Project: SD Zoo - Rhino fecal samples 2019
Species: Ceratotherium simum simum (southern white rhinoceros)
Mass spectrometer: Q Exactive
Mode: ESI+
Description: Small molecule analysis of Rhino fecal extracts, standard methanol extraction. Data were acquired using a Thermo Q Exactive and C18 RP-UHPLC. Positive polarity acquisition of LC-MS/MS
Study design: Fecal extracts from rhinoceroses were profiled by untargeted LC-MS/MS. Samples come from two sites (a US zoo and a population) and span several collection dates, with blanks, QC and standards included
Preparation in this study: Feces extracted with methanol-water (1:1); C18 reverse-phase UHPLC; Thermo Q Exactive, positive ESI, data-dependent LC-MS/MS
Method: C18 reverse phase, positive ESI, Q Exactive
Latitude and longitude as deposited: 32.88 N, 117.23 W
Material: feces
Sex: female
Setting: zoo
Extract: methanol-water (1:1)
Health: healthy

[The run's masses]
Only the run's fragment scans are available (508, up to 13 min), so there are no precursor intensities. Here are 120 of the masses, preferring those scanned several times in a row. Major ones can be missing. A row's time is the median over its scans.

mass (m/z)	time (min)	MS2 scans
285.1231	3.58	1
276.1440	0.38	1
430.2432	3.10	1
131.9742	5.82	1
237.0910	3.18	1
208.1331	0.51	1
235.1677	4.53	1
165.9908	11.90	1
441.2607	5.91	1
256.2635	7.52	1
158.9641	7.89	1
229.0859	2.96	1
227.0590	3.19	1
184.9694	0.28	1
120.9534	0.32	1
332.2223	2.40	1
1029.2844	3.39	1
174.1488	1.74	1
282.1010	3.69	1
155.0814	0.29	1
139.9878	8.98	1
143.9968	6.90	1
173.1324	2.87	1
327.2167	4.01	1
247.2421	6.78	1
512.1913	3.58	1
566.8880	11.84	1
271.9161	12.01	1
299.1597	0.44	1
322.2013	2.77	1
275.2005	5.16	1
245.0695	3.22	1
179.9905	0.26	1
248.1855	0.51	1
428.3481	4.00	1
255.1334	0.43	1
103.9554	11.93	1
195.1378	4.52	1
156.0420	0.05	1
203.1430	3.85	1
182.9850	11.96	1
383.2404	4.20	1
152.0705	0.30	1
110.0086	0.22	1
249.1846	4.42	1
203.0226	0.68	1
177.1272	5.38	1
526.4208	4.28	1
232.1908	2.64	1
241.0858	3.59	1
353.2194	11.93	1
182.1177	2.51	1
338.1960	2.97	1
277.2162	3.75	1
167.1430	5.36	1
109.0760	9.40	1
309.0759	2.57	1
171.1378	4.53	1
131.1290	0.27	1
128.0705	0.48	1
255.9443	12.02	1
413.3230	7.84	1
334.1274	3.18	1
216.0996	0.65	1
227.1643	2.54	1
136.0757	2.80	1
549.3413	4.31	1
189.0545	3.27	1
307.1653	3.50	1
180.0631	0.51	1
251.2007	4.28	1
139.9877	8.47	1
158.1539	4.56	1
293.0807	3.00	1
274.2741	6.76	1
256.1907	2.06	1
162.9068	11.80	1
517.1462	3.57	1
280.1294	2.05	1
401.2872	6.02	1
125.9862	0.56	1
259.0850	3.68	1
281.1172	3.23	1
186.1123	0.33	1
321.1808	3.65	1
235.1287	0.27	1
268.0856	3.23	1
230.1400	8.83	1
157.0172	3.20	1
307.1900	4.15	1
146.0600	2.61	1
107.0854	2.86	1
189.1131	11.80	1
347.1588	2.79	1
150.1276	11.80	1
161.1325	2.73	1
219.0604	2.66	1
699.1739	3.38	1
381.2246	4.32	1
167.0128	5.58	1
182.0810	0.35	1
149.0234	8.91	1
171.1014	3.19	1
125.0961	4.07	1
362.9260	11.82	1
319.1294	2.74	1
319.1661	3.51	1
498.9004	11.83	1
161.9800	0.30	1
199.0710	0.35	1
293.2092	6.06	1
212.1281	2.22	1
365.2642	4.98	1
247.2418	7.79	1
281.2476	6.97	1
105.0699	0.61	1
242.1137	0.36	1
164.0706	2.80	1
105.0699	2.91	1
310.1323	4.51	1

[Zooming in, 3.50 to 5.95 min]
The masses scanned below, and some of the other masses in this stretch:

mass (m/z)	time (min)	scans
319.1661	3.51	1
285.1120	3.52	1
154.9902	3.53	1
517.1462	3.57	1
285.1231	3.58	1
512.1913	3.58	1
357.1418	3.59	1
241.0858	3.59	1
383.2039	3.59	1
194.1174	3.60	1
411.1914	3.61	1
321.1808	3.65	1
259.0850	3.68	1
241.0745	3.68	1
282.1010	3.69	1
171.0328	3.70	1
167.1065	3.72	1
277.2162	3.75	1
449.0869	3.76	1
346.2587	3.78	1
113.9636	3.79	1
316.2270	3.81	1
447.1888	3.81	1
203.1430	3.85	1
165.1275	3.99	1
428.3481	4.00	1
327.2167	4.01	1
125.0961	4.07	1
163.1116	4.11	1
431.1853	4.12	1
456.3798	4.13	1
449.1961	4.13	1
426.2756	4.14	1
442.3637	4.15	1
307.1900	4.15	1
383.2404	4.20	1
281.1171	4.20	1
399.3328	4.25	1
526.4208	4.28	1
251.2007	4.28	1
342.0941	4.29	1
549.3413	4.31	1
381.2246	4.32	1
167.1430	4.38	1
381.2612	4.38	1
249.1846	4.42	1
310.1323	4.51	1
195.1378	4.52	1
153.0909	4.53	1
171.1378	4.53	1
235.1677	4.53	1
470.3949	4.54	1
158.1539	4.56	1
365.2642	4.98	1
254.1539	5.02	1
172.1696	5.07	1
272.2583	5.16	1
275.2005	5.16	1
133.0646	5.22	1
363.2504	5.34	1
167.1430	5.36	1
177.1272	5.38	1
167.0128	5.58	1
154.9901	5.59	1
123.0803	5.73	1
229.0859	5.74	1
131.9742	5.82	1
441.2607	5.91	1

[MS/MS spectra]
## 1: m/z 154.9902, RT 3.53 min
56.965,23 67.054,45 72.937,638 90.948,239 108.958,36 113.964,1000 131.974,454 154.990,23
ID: Likely inorganic or metal-containing ion. (p = 0.80)

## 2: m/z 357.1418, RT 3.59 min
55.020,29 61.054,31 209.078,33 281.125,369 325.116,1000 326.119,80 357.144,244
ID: C17H22N2NaO5+; most likely C17H22N2O5 as [M+Na]+. No structure assigned. (p = 0.80). Class: Carboxylic acids and derivatives.
Fragment ions: 357.144 precursor; 325.116 C16H18N2NaO4+ loss of CH4O; 281.125 C15H18N2NaO2+ loss of C2H4O3

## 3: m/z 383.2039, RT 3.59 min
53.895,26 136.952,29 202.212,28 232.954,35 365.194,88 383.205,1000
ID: Best ion formula, uncertain: C18H32NaO7+.

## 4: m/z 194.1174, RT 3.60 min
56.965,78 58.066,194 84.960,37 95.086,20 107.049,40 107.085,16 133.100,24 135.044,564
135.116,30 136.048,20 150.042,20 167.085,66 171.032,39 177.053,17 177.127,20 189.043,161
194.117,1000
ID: The ion is C11H16NO2+. A better scan would help confirm this. (p = 0.98).
Fragment ions: 194.117 precursor; 135.116 C10H15+ loss of CHNO2; 135.044 C8H7O2+ loss of C3H9N; 133.100 C10H13+ loss of CH3NO2; 107.049 C7H7O+ loss of C4H9NO; 58.066 C3H8N+ loss of C8H8O2
Possible structures for C11H16NO2 [M]+ (probability): (4-carboxyphenyl)methyl-trimethylazanium, C[N+](C)(C)Cc1ccc(C(=O)O)cc1 0.30; (3-carboxyphenyl)methyl-trimethylazanium, C[N+](C)(C)Cc1cccc(C(=O)O)c1 0.11; something else 0.59

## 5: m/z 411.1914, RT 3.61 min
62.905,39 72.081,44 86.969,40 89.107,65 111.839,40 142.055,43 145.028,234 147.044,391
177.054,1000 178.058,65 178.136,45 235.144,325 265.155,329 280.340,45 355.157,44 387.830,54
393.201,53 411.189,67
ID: Likely COc1cc(C=CC(=O)NCCCCNC(=O)C=Cc2ccc(O)cc2)ccc1O (C23H26N2O5, [M+H]+). (p = 0.71). Class: Cinnamic acids and derivatives.
Fragment ions: 411.189 precursor; 265.155 C14H21N2O3+ loss of C9H6O2; 235.144 C13H19N2O2+ loss of C10H8O3; 177.054 C10H9O3+ feruloyl acylium; 147.044 C9H7O2+ coumaroyl acylium; 145.028 C9H5O2+; 89.107 C4H13N2+; 72.081 C4H10N+
Possible structures for C23H26N2O5 [M+H]+ (probability): COc1cc(C=CC(=O)NCCCCNC(=O)C=Cc2ccc(O)cc2)ccc1O 0.71; Coumaroyl feruloylputrescine, COc1cc(C=CC(=O)N(CCCCN)C(=O)C=Cc2ccc(O)cc2)ccc1O 0.04; something else 0.25

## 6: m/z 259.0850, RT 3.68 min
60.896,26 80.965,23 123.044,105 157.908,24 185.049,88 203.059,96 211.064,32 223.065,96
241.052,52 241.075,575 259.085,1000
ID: Likely metal adduct ion. (p = 0.90)

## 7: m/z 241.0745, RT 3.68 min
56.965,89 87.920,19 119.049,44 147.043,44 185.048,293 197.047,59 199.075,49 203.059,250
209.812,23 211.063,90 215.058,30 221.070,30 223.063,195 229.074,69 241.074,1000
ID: Precursor loses CH2O to 211.063. Fragments with one fitting formula: 119.049 C8H7O+.

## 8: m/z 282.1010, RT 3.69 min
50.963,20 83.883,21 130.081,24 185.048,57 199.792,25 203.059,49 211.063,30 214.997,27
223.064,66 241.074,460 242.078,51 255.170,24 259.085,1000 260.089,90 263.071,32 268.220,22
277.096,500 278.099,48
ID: Likely metal adduct ion. (p = 0.75)

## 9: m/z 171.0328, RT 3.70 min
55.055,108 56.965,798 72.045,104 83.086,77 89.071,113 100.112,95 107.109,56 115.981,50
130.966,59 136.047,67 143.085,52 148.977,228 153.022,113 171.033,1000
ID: Precursor loses H2O to 153.022. Fragments with one fitting formula: 55.055 C4H7+.

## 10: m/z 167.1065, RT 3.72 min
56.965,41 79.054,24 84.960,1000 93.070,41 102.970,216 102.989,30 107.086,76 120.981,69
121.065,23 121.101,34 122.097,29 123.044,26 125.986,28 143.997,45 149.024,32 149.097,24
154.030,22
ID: Best ion formula, uncertain: C10H15O2+. Some main peaks are unassigned, so the spectrum may be mixed.

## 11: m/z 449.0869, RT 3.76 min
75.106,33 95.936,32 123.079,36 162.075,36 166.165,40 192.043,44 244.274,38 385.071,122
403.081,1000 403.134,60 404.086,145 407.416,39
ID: Best ion formula, uncertain: C24H17O9+. A better scan would help confirm this. (p = 0.73).
Fragment ions: 403.081 C23H15O7+ loss of CH2O2; 385.071 C23H13O6+ loss of CH2O2 + H2O

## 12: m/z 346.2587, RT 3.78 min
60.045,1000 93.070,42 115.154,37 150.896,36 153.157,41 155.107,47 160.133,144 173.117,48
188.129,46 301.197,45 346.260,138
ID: Best ion formula, uncertain: C18H36NO5+. A better scan would help confirm this. (p = 0.75).
Fragment ions: 346.260 precursor; 188.129 C9H18NO3+ loss of C9H18O2; 173.117 C9H17O3+ loss of C9H19NO2; 160.133 C8H18NO2+ loss of C10H18O3; 155.107 C9H15O2+ loss of C9H21NO3; 93.070 C7H9+; 60.045 C2H6NO+

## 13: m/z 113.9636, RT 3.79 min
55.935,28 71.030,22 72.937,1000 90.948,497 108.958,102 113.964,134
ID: Probably not a sample metabolite as such: iron adduct ion, FeC2H4NO+. (p = 0.97)

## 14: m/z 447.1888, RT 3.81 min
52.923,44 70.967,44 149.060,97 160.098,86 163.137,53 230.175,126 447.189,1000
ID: Best ion formula, uncertain: C24H28N2NaO5+.

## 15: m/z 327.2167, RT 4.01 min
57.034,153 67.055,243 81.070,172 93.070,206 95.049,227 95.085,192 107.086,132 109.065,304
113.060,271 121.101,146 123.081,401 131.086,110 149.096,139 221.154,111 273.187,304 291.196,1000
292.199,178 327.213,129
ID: The ion is C18H31O5+. (p = 1.00).
Fragment ions: 327.213 precursor; 291.196 C18H27O3+ loss of 2 H2O; 221.154 C14H21O2+ loss of C4H10O3; 149.096 C10H13O+ loss of C8H18O4; 131.086 C10H11+; 123.081 C8H11O+; 121.101 C9H13+; 113.060 C6H9O2+; 109.065 C7H9O+; 107.086 C8H11+; 95.085 C7H11+; 95.049 C6H7O+; 93.070 C7H9+; 81.070 C6H9+; 67.055 C5H7+; 57.034 C3H5O+

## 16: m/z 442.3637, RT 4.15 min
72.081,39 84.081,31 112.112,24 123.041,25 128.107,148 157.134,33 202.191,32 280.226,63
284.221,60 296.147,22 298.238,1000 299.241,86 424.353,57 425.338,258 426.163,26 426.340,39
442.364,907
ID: C24H48N3O4+; most likely C24H47N3O4 as [M+H]+. No structure assigned. (p = 0.86). Class: Fatty Acyls.
Fragment ions: 442.364 precursor; 425.338 C24H45N2O4+ loss of NH3; 424.353 C24H46N3O3+ loss of H2O; 298.238 C17H32NO3+ loss of C7H16N2O; 284.221 C16H30NO3+ loss of C8H18N2O; 280.226 C17H30NO2+ loss of C7H18N2O2; 128.107 C7H14NO+

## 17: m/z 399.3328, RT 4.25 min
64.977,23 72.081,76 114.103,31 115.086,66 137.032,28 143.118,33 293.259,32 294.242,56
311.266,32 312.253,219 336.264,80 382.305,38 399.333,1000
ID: C21H43N4O3+; most likely C21H42N4O3 as [M+H]+. No structure assigned. (p = 0.88).
Fragment ions: 399.333 precursor; 336.264 C19H34N3O2+; 312.253 C18H34NO3+ loss of C3H9N3; 293.259 C18H33N2O+ loss of C3H10N2O2; 143.118 C7H15N2O+; 115.086 C5H11N2O+; 114.103 C5H12N3+; 72.081 C4H10N+

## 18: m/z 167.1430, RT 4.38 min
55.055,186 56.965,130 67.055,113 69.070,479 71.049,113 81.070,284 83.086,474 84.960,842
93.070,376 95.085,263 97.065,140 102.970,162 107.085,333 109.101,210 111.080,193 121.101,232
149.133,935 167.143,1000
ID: The ion is C11H19O+. (p = 1.00).
Fragment ions: 167.143 precursor; 149.133 C11H17+ loss of H2O; 121.101 C9H13+ loss of C2H6O; 111.080 C7H11O+ loss of C4H8; 109.101 C8H13+ loss of C3H6O; 107.085 C8H11+ loss of C3H8O; 97.065 C6H9O+ loss of C5H10; 95.085 C7H11+ loss of C4H8O; 93.070 C7H9+ loss of C4H10O; 83.086 C6H11+ loss of C5H8O; 81.070 C6H9+ loss of C5H10O; 71.049 C4H7O+ loss of C7H12; 69.070 C5H9+ loss of C6H10O; 67.055 C5H7+ loss of C6H12O; 55.055 C4H7+ loss of C7H12O

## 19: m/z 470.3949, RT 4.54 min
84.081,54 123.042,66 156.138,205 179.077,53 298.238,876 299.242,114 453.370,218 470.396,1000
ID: Best ion formula, uncertain: C26H52N3O4+. (p = 0.60).
Fragment ions: 470.396 precursor; 453.370 C26H49N2O4+ loss of NH3; 298.238 C17H32NO3+ loss of C9H20N2O; 156.138 C9H18NO+; 84.081 C5H10N+

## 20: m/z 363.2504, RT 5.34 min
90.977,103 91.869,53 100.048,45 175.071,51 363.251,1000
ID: The ion is C20H36NaO4+. A better scan would help confirm this.

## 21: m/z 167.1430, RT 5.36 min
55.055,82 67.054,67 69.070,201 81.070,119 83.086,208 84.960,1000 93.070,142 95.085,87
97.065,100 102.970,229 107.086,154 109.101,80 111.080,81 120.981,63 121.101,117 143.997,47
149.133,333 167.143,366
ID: The ion is C11H19O+. (p = 1.00).
Fragment ions: 167.143 precursor; 149.133 C11H17+ loss of H2O; 121.101 C9H13+ loss of C2H6O; 111.080 C7H11O+ loss of C4H8; 109.101 C8H13+ loss of C3H6O; 107.086 C8H11+ loss of C3H8O; 97.065 C6H9O+ loss of C5H10; 95.085 C7H11+ loss of C4H8O; 93.070 C7H9+ loss of C4H10O; 83.086 C6H11+ loss of C5H8O; 81.070 C6H9+ loss of C5H10O; 69.070 C5H9+ loss of C6H10O; 67.054 C5H7+ loss of C6H12O; 55.055 C4H7+ loss of C7H12O

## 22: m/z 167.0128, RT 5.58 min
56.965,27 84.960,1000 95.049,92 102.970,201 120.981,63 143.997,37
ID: Likely inorganic or metal-containing ion. (p = 0.80)

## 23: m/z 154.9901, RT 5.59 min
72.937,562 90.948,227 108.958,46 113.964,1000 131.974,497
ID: Likely inorganic or metal-containing ion. (p = 0.80)

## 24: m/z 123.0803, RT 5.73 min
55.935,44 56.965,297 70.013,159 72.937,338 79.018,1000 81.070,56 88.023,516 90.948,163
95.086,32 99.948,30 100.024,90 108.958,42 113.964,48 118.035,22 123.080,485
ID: C8H11O+; most likely C8H10O as [M+H]+. No structure assigned.

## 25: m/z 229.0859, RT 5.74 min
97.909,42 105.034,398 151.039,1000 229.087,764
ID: [M+H]+ of C14H12O3; a weak lead is oxybenzone, COc1ccc(C(=O)c2ccccc2)c(O)c1 or something close to it. (p = 0.52). Class: Benzene and substituted derivatives.
Fragment ions: 229.087 precursor; 151.039 C8H7O3+ loss of C6H6; 105.034 C7H5O+ loss of C7H8O2
Possible structures for C14H12O3 [M+H]+ (probability): oxybenzone, COc1ccc(C(=O)c2ccccc2)c(O)c1 0.48; (4-hydroxy-3-methoxyphenyl)-phenylmethanone, COc1cc(C(=O)c2ccccc2)ccc1O 0.05; (2-hydroxy-5-methoxyphenyl)-phenylmethanone, COc1ccc(O)c(C(=O)c2ccccc2)c1 0.04; something else 0.43

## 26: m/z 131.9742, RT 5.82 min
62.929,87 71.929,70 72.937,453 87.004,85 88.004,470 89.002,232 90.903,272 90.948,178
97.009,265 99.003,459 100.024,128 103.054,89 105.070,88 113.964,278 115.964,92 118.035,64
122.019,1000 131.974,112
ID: Likely inorganic or metal-containing ion. (p = 0.80)

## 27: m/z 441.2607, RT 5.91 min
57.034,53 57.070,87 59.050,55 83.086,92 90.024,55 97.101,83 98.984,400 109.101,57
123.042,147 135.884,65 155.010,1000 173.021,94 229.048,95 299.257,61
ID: A weak lead: LPG O-14:1, C20H41O8P, [M+H]+. (p = 0.62).
Fragment ions: 299.257 C18H35O3+ loss of C2H7O5P; 229.048 C6H14O7P+; 173.021 C3H10O6P+; 155.010 C3H8O5P+; 109.101 C8H13+; 98.984 H4O4P+; 97.101 C7H13+; 83.086 C6H11+; 59.050 C3H7O+; 57.070 C4H9+; 57.034 C3H5O+

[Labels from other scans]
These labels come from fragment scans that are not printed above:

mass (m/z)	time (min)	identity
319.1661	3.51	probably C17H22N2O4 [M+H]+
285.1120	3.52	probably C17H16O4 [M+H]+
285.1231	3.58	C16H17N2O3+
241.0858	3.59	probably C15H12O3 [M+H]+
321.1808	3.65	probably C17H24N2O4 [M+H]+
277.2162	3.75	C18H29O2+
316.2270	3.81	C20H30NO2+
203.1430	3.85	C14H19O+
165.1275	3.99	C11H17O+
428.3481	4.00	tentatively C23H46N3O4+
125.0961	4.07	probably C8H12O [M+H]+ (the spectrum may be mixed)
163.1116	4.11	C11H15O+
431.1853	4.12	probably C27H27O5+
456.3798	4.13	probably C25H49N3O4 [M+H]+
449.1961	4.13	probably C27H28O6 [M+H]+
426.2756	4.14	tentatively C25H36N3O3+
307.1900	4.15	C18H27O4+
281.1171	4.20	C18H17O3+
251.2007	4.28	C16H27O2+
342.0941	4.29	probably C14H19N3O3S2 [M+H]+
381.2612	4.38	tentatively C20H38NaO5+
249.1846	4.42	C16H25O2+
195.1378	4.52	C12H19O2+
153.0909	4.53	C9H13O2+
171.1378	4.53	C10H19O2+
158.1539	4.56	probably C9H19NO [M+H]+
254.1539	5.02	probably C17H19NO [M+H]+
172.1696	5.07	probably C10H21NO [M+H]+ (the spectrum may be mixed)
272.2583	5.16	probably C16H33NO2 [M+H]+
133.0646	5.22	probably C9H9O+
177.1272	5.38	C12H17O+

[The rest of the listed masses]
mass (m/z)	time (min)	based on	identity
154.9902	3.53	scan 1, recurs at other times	probably an inorganic or metal-containing ion (perhaps background, or a peak's tail)
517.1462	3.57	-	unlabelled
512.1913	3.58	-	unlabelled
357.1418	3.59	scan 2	probably C17H22N2O5 [M+Na]+
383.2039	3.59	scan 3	tentatively C18H32NaO7+
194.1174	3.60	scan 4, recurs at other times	probably C11H16NO2+ (perhaps background, or a peak's tail)
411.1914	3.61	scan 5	likely COc1cc(C=CC(=O)NCCCCNC(=O)C=Cc2ccc(O)cc2)ccc1O, C23H26N2O5 [M+H]+
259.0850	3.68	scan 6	probably a metal adduct ion
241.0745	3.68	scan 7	unlabelled
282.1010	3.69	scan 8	probably a metal adduct ion
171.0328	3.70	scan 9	unlabelled
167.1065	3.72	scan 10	tentatively C10H15O2+ (the spectrum may be mixed)
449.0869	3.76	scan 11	tentatively C24H17O9+
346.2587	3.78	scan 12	tentatively C18H36NO5+
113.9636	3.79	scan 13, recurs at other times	probably an iron adduct ion (perhaps background, or a peak's tail)
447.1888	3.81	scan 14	tentatively C24H28N2NaO5+
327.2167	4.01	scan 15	C18H31O5+
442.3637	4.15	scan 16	probably C24H47N3O4 [M+H]+
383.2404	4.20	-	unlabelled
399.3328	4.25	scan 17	probably C21H42N4O3 [M+H]+
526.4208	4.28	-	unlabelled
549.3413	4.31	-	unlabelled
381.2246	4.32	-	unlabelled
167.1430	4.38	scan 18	C11H19O+
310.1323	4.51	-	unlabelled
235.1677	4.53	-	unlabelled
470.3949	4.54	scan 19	tentatively C26H52N3O4+
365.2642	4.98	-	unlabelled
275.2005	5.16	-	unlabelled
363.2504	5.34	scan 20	probably C20H36NaO4+
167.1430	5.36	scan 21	C11H19O+
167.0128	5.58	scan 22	probably an inorganic or metal-containing ion
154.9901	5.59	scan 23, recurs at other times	probably an inorganic or metal-containing ion (perhaps background, or a peak's tail)
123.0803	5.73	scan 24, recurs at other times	probably C8H10O [M+H]+ (perhaps background, or a peak's tail)
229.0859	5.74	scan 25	tentatively oxybenzone or an isomer, C14H12O3 [M+H]+
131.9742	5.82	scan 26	probably an inorganic or metal-containing ion
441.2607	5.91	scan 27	tentatively LPG O-14:1, C20H41O8P [M+H]+